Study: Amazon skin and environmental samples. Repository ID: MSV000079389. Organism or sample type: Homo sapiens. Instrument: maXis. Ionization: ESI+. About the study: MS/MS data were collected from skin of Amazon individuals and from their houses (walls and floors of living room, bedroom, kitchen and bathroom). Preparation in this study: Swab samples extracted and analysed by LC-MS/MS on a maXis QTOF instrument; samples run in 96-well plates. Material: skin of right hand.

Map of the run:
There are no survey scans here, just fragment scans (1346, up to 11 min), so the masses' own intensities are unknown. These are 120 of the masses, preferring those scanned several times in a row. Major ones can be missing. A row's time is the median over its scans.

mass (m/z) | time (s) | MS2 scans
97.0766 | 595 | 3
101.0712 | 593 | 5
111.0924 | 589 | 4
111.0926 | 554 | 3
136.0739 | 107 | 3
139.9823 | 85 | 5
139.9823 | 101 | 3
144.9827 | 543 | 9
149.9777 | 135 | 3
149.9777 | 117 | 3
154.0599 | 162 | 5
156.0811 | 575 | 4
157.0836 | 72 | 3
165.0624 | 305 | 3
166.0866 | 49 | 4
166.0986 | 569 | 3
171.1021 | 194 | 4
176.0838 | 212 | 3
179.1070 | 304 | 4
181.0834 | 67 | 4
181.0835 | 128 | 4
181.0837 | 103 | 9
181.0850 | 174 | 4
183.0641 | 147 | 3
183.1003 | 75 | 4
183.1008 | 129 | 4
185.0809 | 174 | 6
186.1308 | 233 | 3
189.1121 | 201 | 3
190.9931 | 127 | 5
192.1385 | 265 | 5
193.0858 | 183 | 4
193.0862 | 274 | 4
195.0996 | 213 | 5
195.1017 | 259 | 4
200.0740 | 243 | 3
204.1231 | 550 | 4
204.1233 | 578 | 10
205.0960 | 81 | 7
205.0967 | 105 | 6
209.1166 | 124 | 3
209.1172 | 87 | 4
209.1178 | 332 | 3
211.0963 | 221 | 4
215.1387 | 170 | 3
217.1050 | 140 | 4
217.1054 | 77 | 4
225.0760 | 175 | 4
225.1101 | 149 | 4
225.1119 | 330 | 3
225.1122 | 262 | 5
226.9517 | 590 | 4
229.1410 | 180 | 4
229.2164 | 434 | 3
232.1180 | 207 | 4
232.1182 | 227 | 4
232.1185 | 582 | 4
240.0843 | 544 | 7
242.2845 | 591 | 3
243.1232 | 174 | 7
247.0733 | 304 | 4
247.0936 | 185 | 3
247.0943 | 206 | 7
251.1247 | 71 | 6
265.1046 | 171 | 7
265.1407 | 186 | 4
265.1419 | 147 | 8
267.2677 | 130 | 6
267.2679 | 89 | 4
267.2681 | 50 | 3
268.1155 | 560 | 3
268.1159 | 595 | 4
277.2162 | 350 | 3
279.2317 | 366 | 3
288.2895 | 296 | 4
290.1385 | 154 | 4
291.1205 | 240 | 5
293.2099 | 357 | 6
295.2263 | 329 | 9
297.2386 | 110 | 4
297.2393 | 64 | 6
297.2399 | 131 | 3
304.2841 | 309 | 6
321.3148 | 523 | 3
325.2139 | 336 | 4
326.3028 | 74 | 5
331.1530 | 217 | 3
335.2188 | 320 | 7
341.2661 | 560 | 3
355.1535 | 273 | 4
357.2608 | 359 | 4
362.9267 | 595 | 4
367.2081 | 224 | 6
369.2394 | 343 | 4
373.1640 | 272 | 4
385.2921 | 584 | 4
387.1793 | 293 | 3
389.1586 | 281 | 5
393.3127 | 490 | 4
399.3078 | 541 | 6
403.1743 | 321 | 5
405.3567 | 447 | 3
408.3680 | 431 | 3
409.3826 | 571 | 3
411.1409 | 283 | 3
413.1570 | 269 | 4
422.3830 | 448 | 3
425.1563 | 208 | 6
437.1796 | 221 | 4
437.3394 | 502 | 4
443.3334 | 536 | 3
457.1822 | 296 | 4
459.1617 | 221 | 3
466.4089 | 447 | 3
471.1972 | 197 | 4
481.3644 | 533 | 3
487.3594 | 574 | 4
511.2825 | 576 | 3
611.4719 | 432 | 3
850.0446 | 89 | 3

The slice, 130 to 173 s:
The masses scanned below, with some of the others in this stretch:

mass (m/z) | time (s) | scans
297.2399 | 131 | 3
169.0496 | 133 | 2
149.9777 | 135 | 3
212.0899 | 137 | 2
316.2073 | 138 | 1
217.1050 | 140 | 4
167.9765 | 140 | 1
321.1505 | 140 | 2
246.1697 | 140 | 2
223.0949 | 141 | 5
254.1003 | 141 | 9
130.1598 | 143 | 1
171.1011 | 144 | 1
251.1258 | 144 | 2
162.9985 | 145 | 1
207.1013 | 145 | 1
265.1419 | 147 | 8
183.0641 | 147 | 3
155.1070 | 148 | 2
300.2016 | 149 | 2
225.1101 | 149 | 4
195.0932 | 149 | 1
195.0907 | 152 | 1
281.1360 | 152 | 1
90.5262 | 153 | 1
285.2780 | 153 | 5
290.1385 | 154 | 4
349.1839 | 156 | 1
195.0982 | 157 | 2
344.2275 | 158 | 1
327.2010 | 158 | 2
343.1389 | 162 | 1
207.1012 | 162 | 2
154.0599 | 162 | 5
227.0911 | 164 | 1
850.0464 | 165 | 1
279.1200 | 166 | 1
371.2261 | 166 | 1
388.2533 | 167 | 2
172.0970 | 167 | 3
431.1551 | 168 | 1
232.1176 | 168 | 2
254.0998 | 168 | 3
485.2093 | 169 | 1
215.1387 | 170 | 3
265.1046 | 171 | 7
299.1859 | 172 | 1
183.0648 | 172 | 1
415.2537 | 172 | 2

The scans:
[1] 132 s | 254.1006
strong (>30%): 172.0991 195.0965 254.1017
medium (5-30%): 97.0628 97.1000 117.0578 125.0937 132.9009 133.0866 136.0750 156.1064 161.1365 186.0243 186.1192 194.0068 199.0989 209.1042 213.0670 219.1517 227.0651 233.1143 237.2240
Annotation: Best ion formula, uncertain: C10H17NNaO5+. This ion alone may not settle the call. Much of the strong signal is not assigned to this ion.

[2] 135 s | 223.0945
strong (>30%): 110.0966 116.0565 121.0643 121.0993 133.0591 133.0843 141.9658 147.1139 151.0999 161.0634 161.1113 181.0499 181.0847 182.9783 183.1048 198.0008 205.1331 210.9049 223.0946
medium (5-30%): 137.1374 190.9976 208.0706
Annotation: Losses from the precursor: C2H2O to 181.0847. Best ion formula, uncertain: C10H16NaO4+. Much of the strong signal is not assigned to this ion.

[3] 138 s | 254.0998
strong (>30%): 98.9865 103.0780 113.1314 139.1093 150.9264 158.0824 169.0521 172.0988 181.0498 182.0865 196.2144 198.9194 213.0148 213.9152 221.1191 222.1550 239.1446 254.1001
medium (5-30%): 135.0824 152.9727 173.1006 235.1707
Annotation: Best ion formula, uncertain: C10H17NNaO5+. This ion alone may not settle the call. Much of the strong signal is not assigned to this ion.

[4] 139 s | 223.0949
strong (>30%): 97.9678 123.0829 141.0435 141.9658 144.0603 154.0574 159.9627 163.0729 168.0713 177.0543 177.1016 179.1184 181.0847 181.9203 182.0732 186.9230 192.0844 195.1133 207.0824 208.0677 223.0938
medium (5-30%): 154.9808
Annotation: Losses from the precursor: C2H2O to 181.0847, C2H4O2 to 163.0729. Best ion formula, uncertain: C10H16NaO4+. This scan alone may not settle the call. Much of the strong signal is not assigned to this ion.

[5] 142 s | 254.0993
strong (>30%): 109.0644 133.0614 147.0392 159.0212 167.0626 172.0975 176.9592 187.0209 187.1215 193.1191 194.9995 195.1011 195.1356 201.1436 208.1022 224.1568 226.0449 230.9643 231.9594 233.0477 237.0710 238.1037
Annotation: Low-mass fragments fit 172.0975 C8H14NO3+.

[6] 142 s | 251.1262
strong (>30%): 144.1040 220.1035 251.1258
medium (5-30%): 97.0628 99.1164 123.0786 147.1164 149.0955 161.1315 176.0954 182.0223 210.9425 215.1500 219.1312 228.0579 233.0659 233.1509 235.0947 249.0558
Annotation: Best ion formula, uncertain: C12H20NaO4+. This scan alone may not settle the call.

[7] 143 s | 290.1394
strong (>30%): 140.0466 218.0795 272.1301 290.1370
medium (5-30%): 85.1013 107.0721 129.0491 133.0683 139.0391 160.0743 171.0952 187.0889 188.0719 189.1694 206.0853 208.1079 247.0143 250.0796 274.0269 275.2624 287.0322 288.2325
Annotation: Best ion formula, uncertain: C16H20NO4+. This scan alone may not settle the call.

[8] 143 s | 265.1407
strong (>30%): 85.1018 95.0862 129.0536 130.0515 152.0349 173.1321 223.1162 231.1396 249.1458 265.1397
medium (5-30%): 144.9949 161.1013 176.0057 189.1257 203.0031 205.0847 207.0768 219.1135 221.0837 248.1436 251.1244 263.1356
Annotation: Best ion formula, uncertain: C13H22NaO4+. This ion alone may not settle the call.

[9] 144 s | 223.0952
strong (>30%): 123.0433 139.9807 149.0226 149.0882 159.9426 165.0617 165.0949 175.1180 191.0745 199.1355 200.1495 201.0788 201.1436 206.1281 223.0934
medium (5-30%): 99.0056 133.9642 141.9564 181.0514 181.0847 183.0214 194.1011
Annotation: Losses from the precursor: C2H2O to 181.0847. Best ion formula, uncertain: C10H16NaO4+. This scan alone may not settle the call. Much of the strong signal is not assigned to this ion.

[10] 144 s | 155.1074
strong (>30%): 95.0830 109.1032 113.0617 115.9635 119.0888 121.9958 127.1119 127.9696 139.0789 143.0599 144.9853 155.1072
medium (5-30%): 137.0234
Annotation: Losses from the precursor: CO to 127.1119. Ion C9H15O2+, likely [M+H]+ of C9H14O2; structure open.

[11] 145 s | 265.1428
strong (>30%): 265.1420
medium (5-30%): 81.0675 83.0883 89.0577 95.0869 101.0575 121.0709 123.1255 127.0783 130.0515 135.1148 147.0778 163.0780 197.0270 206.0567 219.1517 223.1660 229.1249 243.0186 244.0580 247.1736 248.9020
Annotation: Best ion formula, uncertain: C15H21O4+. This scan alone may not settle the call. Much of the strong signal is not assigned to this ion.

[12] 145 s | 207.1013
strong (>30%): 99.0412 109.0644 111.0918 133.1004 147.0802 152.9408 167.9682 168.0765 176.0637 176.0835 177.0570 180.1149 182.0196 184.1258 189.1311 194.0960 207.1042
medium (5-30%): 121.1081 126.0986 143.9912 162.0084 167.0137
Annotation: Losses from the precursor: C2H4O2 to 147.0802, C2H2O3 to 133.1004. Low-mass fragments fit 111.0918 C6H11N2+.

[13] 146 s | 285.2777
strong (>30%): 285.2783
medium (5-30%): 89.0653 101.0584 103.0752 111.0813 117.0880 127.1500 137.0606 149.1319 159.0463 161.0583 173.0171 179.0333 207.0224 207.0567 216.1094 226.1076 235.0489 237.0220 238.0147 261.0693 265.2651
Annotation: Best ion formula, uncertain: C18H37O2+. This scan alone may not settle the call. Much of the strong signal is not assigned to this ion.

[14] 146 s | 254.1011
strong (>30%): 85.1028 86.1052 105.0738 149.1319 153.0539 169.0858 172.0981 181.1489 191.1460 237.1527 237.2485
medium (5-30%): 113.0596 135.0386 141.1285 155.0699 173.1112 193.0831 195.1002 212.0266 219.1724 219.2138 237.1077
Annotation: Unknown.

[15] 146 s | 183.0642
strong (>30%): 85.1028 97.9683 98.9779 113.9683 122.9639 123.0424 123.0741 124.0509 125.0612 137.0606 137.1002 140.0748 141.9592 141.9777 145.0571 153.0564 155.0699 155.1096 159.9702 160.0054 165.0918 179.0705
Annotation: Losses from the precursor: CO to 155.0699, C2H4O2 to 123.0424. Best ion formula, uncertain: C9H11O4+. This spectrum alone may not be enough to confirm it. Much of the strong signal is not assigned to this ion.

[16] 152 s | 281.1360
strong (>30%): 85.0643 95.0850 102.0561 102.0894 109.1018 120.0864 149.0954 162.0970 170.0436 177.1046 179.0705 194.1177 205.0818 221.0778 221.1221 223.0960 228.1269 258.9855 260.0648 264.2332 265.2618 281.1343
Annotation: Low-mass fragments fit 109.1018 C8H13+, 95.0850 C7H11+.

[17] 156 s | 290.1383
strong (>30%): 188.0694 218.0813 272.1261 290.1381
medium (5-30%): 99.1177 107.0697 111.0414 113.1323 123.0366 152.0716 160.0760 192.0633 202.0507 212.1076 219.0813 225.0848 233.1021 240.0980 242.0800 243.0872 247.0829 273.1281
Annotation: Losses from the precursor: H2O to 272.1261. Ion C16H20NO4+, likely [M+H]+ of C16H19NO4; structure open.

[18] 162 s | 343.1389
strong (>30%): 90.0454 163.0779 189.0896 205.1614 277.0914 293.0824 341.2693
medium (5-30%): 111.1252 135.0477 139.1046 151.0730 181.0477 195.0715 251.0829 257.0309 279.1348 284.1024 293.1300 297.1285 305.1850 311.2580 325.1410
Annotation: Best ion formula, uncertain: C16H23O8+. This scan alone may not settle the call. Much of the strong signal is not assigned to this ion.

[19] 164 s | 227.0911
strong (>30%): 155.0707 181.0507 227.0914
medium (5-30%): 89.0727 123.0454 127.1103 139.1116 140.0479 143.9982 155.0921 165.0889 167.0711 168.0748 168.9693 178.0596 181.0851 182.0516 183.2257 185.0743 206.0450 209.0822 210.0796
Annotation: Losses from the precursor: CH2O2 to 181.0851. Ion C11H15O5+, likely [M+H]+ of C11H14O5; structure open. Estimated probability 0.78.
Candidates for C11H14O5 [M+H]+, with the chance of each:
  COc1cc(C(=O)CCO)cc(OC)c1O: 0.37
  4-hydroxy-3-(2-hydroxypropyl)-5-methoxybenzoic acid, COc1cc(C(=O)O)cc(CC(C)O)c1O: 0.03
  other: 0.60

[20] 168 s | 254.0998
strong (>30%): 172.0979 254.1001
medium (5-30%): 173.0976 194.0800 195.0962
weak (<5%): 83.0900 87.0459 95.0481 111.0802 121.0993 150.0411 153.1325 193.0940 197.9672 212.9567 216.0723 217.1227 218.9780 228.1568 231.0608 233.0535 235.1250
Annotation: Composition C10H17NNaO5+; not identified further. This ion alone may not settle the call. Estimated probability 0.91.

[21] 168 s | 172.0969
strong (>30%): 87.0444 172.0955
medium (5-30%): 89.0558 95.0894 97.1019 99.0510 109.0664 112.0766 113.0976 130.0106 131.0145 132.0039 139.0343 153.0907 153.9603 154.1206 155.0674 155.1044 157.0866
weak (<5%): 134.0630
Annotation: Losses from the precursor: C2H4O2 to 112.0766. Ion C8H14NO3+, likely [M+H]+ of C8H13NO3; structure open.

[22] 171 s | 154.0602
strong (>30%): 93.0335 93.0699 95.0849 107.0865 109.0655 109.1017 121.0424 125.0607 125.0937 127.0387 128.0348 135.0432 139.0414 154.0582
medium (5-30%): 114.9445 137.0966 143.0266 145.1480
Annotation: No confident match or formula.

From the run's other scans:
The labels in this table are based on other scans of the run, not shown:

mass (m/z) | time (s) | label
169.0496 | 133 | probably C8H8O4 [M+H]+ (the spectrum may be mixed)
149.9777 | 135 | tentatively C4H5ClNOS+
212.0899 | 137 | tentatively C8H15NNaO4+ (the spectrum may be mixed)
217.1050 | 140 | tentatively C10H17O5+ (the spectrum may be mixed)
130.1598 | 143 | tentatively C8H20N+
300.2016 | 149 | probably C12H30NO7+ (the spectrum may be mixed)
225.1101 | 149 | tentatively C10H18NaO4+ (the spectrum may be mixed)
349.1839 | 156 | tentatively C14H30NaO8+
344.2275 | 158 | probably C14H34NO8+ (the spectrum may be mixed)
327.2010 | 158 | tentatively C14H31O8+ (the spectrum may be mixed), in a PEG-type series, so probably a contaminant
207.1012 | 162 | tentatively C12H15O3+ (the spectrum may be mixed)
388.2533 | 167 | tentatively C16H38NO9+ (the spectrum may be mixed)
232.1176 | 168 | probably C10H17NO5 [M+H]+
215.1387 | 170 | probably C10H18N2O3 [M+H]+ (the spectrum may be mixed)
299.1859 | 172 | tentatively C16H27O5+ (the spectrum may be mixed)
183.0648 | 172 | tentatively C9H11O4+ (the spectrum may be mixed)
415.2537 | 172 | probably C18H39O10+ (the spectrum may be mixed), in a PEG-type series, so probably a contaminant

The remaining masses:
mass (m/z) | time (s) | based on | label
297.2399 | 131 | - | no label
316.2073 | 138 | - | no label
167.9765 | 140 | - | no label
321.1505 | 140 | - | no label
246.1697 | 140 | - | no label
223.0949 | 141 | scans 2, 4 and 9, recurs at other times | tentatively C10H16NaO4+ (the spectrum may be mixed) (perhaps background, or a peak's tail)
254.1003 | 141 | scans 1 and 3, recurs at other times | tentatively C10H17NNaO5+ (the spectrum may be mixed) (perhaps background, or a peak's tail)
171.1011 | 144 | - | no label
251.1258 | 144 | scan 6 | tentatively C12H20NaO4+
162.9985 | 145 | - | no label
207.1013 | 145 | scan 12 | no label
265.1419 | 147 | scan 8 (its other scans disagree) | tentatively C13H22NaO4+
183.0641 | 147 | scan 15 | tentatively C9H11O4+ (the spectrum may be mixed)
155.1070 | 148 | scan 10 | probably C9H14O2 [M+H]+
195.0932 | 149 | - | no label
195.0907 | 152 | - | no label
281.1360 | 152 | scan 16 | no label
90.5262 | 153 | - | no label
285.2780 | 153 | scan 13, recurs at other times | tentatively C18H37O2+ (the spectrum may be mixed) (perhaps background, or a peak's tail)
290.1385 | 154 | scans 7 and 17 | probably C16H19NO4 [M+H]+
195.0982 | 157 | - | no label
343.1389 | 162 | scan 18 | tentatively C16H23O8+ (the spectrum may be mixed)
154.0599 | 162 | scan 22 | no label
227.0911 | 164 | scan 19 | probably C11H14O5 [M+H]+
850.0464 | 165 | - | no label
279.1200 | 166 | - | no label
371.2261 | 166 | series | likely an ethoxylated polymer, one of a series 44.026 Da apart in neutral mass
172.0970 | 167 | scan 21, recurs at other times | probably C8H13NO3 [M+H]+ (perhaps background, or a peak's tail)
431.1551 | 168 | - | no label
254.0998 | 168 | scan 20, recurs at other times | probably C10H17NNaO5+ (perhaps background, or a peak's tail)
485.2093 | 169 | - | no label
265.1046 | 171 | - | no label